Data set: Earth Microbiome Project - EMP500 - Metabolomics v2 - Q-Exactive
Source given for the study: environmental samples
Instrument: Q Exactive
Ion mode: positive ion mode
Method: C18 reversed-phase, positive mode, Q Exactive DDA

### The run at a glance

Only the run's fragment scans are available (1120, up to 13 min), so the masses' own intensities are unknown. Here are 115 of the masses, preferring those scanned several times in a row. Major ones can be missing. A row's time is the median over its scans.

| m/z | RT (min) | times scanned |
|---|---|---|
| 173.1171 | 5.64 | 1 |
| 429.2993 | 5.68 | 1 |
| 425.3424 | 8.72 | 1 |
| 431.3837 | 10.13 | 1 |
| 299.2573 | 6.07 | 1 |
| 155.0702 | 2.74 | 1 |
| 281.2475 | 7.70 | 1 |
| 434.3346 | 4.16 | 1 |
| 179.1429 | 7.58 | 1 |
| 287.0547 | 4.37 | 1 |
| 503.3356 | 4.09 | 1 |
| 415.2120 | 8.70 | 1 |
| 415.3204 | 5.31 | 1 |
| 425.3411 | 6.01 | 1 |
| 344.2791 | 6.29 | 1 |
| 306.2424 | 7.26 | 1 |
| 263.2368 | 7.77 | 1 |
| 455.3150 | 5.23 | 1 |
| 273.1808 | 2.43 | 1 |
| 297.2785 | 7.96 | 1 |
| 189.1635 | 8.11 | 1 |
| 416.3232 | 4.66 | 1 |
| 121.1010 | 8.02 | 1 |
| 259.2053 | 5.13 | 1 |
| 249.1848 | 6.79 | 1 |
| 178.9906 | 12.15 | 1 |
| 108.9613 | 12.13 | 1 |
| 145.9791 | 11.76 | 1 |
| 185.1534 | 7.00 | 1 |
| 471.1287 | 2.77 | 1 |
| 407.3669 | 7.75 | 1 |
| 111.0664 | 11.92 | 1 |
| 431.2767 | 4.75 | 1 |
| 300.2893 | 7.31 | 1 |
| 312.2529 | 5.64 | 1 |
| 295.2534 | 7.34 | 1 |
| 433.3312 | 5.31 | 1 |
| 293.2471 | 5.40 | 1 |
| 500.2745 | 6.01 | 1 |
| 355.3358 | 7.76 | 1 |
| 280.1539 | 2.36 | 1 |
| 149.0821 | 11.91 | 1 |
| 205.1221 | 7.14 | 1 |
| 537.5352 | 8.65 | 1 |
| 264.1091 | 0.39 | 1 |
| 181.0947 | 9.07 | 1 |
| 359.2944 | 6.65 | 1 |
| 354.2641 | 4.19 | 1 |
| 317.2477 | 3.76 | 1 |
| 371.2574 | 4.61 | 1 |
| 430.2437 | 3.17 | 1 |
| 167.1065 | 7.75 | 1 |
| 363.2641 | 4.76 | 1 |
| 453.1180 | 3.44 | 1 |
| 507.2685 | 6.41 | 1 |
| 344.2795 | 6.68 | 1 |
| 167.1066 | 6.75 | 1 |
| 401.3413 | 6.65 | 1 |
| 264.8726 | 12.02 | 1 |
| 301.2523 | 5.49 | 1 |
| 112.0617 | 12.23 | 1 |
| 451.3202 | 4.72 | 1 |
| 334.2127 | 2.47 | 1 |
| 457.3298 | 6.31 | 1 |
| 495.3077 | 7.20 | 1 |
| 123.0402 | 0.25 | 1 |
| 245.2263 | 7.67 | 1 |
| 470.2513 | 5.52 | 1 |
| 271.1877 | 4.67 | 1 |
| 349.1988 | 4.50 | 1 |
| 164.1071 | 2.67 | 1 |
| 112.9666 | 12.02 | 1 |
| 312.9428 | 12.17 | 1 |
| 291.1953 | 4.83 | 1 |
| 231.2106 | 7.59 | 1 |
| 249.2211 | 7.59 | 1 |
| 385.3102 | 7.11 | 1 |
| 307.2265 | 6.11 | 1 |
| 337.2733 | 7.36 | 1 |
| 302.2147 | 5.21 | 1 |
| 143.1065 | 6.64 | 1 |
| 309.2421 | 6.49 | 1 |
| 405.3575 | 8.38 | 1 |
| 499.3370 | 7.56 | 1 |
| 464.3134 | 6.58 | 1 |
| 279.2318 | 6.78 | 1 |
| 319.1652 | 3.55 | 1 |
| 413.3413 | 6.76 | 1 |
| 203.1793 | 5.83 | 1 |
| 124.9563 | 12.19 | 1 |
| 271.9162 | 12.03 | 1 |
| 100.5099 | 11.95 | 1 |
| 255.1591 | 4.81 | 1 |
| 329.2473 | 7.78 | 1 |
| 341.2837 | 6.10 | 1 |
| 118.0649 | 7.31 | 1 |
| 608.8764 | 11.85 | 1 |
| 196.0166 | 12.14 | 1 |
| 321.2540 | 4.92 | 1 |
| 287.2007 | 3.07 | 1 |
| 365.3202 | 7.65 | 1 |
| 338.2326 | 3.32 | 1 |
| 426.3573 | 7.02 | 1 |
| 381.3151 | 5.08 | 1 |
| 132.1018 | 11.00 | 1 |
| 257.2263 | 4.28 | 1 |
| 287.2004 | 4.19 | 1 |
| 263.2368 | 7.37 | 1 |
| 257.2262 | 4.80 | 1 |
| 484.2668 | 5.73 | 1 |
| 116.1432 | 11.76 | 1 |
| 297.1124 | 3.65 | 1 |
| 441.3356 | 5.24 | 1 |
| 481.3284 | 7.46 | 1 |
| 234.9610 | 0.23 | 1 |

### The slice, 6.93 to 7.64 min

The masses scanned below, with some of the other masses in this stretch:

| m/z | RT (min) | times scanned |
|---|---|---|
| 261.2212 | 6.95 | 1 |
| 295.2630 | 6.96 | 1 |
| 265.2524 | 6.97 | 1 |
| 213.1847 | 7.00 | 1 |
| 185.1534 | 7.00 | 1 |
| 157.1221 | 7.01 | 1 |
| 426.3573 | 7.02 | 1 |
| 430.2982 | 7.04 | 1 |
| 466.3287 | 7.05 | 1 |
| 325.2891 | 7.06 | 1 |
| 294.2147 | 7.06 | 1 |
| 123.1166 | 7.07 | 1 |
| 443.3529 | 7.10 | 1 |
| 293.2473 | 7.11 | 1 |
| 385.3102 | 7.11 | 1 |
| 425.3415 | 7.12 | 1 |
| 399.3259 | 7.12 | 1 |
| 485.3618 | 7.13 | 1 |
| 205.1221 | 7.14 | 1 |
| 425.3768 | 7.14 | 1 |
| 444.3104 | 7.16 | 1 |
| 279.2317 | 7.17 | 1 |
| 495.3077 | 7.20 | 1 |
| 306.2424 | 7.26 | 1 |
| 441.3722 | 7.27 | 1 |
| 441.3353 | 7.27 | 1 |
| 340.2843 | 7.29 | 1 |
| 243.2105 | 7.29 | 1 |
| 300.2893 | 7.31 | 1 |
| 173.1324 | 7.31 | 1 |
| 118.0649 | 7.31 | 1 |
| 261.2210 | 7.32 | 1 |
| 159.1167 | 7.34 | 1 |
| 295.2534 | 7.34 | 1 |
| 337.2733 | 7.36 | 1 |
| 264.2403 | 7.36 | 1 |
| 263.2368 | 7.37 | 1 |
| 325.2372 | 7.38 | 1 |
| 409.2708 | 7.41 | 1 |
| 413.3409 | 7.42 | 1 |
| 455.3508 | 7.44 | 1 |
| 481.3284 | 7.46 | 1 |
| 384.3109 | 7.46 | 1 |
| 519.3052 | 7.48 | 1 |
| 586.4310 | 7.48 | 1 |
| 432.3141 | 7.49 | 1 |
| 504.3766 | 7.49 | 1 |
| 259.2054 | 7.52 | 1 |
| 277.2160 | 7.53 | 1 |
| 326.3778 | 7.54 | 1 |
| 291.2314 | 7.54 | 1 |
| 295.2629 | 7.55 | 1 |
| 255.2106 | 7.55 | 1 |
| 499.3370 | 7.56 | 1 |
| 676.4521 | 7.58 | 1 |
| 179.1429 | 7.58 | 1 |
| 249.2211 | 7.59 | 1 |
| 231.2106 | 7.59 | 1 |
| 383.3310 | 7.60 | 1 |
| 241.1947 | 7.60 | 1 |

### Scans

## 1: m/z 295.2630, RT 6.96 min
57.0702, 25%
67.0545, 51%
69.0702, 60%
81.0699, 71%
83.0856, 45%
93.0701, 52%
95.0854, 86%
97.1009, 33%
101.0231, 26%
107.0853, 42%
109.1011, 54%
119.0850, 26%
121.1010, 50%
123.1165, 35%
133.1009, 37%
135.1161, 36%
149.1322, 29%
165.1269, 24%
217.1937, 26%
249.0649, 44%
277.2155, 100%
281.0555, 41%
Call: Fragments: 95.0854 C7H11+, 81.0699 C6H9+. The ion is C19H35O2+. Confidence 1.00. Class: Fatty Acyls.

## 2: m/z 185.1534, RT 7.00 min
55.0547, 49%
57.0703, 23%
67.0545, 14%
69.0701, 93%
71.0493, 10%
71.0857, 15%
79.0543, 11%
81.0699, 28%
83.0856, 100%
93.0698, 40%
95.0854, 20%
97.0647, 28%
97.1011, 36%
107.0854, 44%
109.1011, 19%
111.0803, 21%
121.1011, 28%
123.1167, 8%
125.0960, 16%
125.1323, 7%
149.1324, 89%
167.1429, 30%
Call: Precursor loses H2O to 167.1429, 2 H2O to 149.1324. Peaks explained: 149.1324 C11H17+, 83.0856 C6H11+, 69.0701 C5H9+. [M+H]+ of C11H20O2; probably delta-Undecalactone, CCCCCCC1CCCC(=O)O1 or a near isomer. Confidence 0.80.
Structure candidates, most likely first:
- 25% delta-Undecalactone, CCCCCCC1CCCC(=O)O1 as [M+H]+
- 6% 11-hydroxyundecanoic acid, O=C(O)CCCCCCCCCCO as [M+H-H2O]+
- 4% CCCCCCC1(C)CCC(=O)O1 as [M+H]+
- 65% none of these

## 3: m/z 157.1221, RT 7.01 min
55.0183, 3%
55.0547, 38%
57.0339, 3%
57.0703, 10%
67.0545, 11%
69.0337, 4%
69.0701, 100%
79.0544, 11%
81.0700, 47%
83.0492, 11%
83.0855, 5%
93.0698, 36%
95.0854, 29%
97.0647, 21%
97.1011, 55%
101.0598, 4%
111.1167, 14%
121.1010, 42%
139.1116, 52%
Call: Precursor loses H2O to 139.1116, CH2O2 to 111.1167, C2H4O2 to 97.1011. Assigned ions: 97.1011 C7H13+, 69.0701 C5H9+. Tentatively Delta-nonalactone, CCCCC1CCCC(=O)O1 or a related isomer (C9H16O2, [M+H]+). Confidence 0.50. Class: Lactones.
Structure candidates for C9H16O2 [M+H]+, most likely first:
- 14% Delta-nonalactone, CCCCC1CCCC(=O)O1
- 14% -Nonanolactone, CCCCCC1CCC(=O)O1
- 5% 3-Methyl-4-octanolide, CCCCC1OC(=O)CC1C
- 3% 4-Hydroxynonenal, CCCCCC(O)C=CC=O
- 64% none of these

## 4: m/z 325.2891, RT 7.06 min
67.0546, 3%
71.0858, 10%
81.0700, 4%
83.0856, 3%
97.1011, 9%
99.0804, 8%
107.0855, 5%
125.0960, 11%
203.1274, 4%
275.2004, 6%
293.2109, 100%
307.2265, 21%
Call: The ion is C24H37+. This scan alone may not settle the call. Much of the strong signal is not assigned to this ion.

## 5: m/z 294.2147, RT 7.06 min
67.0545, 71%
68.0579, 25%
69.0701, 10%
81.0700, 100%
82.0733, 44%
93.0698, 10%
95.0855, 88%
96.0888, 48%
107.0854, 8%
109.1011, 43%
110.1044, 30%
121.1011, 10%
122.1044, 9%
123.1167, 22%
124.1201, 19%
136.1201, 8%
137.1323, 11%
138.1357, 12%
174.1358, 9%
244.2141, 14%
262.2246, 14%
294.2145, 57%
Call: Best ion formula, uncertain: C18H29O3+. The selected precursor is its M+1 isotope peak. Confidence 0.67.

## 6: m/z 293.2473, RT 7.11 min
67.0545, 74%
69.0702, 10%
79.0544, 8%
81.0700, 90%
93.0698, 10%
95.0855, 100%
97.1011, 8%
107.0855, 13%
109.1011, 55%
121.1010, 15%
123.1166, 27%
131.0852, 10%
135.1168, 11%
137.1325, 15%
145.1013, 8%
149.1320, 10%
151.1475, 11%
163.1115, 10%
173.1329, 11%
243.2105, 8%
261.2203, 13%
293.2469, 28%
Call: Precursor loses CH4O to 261.2203. Assigned ions: 95.0855 C7H11+, 81.0700 C6H9+. A weak lead: FA 18:3 methyl ester, C19H32O2, [M+H]+. Confidence 0.59.

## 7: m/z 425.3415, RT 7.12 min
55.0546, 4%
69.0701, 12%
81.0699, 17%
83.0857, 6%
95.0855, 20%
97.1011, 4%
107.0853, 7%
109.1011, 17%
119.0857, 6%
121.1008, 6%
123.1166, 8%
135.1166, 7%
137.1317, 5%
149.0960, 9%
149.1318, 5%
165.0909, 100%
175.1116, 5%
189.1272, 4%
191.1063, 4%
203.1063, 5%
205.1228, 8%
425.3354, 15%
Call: Peaks explained: 165.0909 C10H13O2+, 95.0855 C7H11+. Tentatively alpha-Tocotrienol, CC(C)=CCCC(C)=CCCC(C)=CCCC1(C)CCc2c(C)c(O)c(C)c(C)c2O1 or a related isomer (C29H44O2, [M+H]+). Confidence 0.52. Class: Prenol lipids.
Structure candidates for C29H44O2 [M+H]+, most likely first:
- 39% alpha-Tocotrienol, CC(C)=CCCC(C)=CCCC(C)=CCCC1(C)CCc2c(C)c(O)c(C)c(C)c2O1
- 3% C=CC(=C(C)CCC=C(C)CCCC(C)C)C1(C)CCc2c(C)c(O)c(C)c(C)c2O1
- 58% none of these

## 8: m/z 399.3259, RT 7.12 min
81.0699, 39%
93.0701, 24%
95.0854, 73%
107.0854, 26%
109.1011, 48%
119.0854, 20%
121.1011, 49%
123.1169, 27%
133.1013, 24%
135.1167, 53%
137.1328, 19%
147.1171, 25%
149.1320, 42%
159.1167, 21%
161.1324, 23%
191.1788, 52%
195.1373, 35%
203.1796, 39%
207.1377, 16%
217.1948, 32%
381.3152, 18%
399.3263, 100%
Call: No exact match. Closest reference: Obeticholic acid, CCC1C(O)C2C3CCC(C(C)CCC(=O)O)C3(C)CCC2C2(C)CCC(O)CC12 ([M+H-2H2O]+ 385.3101), shifted by +14.0157 (+CH2). That gives C27H43O2+. Suggests one more CH2 (methylated form or homolog). Treat the relationship as a lead only.

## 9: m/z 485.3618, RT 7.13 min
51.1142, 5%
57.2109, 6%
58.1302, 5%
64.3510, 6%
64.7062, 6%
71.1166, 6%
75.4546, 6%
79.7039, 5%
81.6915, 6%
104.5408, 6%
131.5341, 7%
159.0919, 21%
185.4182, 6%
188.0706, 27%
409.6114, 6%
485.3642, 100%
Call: Best ion formula, uncertain: C31H49O4+. Another ion of the same compound would help confirm this.

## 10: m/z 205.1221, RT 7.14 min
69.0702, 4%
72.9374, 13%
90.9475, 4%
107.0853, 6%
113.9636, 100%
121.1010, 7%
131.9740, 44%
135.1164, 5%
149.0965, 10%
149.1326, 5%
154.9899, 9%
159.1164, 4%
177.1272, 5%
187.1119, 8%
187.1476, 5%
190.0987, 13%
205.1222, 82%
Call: Reads as inorganic or metal-containing ion. Confidence 0.80.

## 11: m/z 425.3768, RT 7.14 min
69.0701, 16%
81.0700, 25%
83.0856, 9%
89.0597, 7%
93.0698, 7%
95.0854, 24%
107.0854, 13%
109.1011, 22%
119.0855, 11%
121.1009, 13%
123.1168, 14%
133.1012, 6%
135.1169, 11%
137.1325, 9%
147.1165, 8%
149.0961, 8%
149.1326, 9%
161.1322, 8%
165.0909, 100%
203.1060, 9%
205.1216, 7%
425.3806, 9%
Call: Fragment formulas: 109.1011 C8H13+, 95.0854 C7H11+, 81.0700 C6H9+. Best ion formula, uncertain: C30H49O+. Confidence 0.74.

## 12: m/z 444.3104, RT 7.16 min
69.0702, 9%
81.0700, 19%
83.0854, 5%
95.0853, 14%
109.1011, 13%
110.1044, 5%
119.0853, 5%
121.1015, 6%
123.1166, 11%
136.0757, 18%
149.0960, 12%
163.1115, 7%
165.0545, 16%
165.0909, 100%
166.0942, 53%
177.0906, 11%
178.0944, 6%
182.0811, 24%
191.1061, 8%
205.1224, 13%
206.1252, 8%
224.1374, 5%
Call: Assigned product ions: 182.0811 C9H12NO3+, 165.0909 C10H13O2+, 165.0545 C9H9O3+, 136.0757 C8H10NO+, 95.0853 C7H11+, 81.0700 C6H9+. A weak lead: FA 18:2 amide of tyrosine, C27H41NO4, [M+H]+. Confidence 0.68.

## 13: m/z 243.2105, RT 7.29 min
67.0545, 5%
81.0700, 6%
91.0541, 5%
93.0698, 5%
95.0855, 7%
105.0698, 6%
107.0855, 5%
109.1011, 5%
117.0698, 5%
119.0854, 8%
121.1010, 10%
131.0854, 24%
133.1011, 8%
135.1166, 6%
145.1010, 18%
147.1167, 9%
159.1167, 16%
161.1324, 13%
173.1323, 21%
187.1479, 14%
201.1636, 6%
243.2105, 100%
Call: Peaks explained: 187.1479 C14H19+, 173.1323 C13H17+, 161.1324 C12H17+, 159.1167 C12H15+, 145.1010 C11H13+, 131.0854 C10H11+. The ion is C18H27+. Confidence 1.00.

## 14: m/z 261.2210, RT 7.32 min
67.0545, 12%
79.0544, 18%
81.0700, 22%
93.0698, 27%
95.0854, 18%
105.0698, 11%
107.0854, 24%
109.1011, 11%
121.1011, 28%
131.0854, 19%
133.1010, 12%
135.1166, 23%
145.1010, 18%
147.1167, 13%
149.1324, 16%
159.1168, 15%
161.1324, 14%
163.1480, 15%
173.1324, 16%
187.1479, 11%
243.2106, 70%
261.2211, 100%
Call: Precursor loses H2O to 243.2106. A weak lead: FA 18:3, C18H30O2, [M+H-H2O]+. Confidence 0.54.

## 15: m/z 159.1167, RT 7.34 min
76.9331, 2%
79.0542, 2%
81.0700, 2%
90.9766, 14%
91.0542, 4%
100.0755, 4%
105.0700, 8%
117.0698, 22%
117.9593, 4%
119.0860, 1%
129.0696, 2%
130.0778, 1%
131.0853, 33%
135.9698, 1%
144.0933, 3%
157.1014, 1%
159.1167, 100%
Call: Fragment formulas: 131.0853 C10H11+, 117.0698 C9H9+, 105.0700 C8H9+, 91.0542 C7H7+. The ion is C12H15+. Confidence 1.00.

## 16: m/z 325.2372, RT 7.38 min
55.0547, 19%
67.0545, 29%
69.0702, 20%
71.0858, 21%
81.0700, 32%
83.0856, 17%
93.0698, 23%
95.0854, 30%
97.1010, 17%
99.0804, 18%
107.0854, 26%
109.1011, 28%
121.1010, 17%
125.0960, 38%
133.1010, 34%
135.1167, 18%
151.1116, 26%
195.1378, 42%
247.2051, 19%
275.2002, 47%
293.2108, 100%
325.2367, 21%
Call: Assigned ions: 293.2108 C18H29O3+, 275.2002 C18H27O2+. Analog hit: FA 18:2;O3 | [M+H-H2O]+ | delta +14.0157 | +CH2. Ion formula C19H33O4+. Treat the relationship as a lead only.

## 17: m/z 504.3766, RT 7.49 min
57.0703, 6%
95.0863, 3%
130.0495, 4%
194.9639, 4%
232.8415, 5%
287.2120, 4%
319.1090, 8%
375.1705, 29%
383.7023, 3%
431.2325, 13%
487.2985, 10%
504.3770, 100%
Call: Small ions: 130.0495 C5H8NO3+, 57.0703 C4H9+.

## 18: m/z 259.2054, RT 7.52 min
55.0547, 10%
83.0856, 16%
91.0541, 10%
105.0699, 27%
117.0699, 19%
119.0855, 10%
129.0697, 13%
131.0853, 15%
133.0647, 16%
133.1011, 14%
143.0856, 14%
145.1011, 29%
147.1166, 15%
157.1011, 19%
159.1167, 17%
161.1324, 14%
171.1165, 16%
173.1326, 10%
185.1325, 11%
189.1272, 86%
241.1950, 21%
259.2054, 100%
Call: Assigned ions: 189.1272 C13H17O+, 145.1011 C11H13+. The ion is C18H27O+. Confidence 1.00. Class: Fatty Acyls.

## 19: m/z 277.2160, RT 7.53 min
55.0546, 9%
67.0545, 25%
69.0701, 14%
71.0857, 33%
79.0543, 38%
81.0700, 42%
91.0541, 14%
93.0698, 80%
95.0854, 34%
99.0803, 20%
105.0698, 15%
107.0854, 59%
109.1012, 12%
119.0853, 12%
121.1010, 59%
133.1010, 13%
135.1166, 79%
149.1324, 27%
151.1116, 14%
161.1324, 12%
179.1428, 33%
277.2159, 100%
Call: Fragments: 107.0854 C8H11+, 95.0854 C7H11+, 93.0698 C7H9+, 81.0700 C6H9+, 79.0543 C6H7+, 71.0857 C5H11+. The ion is C18H29O2+. May be an in-source fragment. Confidence 1.00.

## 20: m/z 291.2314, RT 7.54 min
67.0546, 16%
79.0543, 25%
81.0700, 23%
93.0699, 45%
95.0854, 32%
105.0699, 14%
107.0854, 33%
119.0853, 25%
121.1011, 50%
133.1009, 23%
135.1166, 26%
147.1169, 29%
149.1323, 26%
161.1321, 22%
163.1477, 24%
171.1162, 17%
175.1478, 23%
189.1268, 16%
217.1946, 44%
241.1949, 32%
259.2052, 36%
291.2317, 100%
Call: Assigned product ions: 217.1946 C16H25+, 93.0699 C7H9+. The ion is C19H31O2+. Confidence 1.00.

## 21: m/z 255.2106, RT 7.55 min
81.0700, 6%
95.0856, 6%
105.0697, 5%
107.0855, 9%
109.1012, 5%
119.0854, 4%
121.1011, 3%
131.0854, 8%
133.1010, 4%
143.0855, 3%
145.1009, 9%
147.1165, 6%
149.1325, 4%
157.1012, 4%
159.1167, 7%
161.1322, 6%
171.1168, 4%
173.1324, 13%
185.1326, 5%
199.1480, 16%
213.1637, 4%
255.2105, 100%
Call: Assigned ions: 199.1480 C15H19+, 173.1324 C13H17+. The ion is C19H27+. Confidence 1.00.

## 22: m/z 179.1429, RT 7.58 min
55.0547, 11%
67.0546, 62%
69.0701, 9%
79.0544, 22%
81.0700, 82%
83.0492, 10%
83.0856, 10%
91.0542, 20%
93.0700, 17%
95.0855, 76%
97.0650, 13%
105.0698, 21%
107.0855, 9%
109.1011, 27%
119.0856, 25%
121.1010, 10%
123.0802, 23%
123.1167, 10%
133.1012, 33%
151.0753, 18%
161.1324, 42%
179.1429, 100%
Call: Fragments: 95.0855 C7H11+, 81.0700 C6H9+, 67.0546 C5H7+. The ion is C12H19O+. Confidence 1.00.

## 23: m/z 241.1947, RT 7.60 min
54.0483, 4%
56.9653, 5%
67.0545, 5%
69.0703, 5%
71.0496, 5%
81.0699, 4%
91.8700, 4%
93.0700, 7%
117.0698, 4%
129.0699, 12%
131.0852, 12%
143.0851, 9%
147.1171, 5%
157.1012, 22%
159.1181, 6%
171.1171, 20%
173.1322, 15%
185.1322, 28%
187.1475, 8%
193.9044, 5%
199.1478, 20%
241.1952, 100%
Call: Peaks explained: 199.1478 C15H19+, 185.1322 C14H17+, 171.1171 C13H15+, 157.1012 C12H13+. The ion is C18H25+. Confidence 0.99.

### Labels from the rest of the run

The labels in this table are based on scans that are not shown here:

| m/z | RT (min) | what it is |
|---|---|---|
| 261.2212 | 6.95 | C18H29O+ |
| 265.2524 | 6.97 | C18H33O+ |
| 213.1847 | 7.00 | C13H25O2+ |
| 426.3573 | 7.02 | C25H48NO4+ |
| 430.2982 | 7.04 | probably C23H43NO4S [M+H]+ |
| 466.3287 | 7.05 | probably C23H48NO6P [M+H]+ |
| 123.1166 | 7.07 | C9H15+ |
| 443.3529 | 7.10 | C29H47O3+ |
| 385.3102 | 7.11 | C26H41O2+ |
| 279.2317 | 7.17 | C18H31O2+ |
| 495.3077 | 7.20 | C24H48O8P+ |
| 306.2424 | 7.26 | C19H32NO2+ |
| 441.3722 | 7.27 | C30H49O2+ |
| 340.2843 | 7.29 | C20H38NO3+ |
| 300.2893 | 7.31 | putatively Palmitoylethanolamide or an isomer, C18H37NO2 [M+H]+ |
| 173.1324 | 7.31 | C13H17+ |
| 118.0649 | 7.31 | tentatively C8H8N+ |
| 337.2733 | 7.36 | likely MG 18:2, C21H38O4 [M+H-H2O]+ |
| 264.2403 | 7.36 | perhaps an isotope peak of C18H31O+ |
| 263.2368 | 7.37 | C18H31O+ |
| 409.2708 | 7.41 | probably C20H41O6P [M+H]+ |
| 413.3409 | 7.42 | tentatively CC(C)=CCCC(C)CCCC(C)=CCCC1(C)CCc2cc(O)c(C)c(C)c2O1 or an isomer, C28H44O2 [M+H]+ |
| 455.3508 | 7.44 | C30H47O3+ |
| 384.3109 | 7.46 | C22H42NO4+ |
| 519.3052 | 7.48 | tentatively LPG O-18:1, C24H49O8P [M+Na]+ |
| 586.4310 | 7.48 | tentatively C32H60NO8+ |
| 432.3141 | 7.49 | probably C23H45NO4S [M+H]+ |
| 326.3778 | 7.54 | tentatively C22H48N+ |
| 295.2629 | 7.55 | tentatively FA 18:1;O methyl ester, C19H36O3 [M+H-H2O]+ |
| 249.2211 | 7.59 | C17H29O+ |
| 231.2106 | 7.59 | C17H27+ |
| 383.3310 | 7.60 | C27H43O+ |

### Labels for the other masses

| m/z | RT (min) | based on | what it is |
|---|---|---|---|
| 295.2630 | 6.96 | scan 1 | C19H35O2+ |
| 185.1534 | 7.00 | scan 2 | likely delta-Undecalactone or an isomer, C11H20O2 [M+H]+ |
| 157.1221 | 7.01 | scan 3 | tentatively Delta-nonalactone or an isomer, C9H16O2 [M+H]+ |
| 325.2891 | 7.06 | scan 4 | probably C24H37+ (the spectrum may be mixed) |
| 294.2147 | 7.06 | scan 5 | perhaps an isotope peak of C18H29O3+ |
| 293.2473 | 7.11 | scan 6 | tentatively FA 18:3 methyl ester, C19H32O2 [M+H]+ |
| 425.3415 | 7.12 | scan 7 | tentatively alpha-Tocotrienol or an isomer, C29H44O2 [M+H]+ |
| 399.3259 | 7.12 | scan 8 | C27H43O2+ |
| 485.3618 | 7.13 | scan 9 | tentatively C31H49O4+ |
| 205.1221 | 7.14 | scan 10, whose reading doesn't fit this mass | not assigned |
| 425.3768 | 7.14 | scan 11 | tentatively C30H49O+ |
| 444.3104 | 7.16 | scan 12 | tentatively FA 18:2 amide of tyrosine, C27H41NO4 [M+H]+ |
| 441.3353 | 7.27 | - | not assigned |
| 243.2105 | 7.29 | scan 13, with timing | probably [M+H-2H2O]+ of the molecule that gives 261.2210 (tentatively FA 18:3) |
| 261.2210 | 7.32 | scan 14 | tentatively FA 18:3, C18H30O2 [M+H-H2O]+ |
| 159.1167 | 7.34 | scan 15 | C12H15+ |
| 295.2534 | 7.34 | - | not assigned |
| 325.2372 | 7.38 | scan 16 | C19H33O4+ |
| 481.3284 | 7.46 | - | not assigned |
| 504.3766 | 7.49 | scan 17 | not assigned |
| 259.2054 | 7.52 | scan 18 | C18H27O+ |
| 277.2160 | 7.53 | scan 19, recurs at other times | C18H29O2+ (perhaps background, or a peak's tail) |
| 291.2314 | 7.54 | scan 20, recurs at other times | C19H31O2+ (perhaps background, or a peak's tail) |
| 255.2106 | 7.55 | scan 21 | C19H27+ |
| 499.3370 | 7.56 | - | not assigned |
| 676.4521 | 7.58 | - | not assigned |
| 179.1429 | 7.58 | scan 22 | C12H19O+ |
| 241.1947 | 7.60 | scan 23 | C18H25+ |

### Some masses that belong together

- At 7.32 min, 2 masses probably come from one molecule, tentatively FA 18:3 (C18H30O2): 261.2210 [M+H-H2O]+ and 243.2105 [M+H-2H2O]+.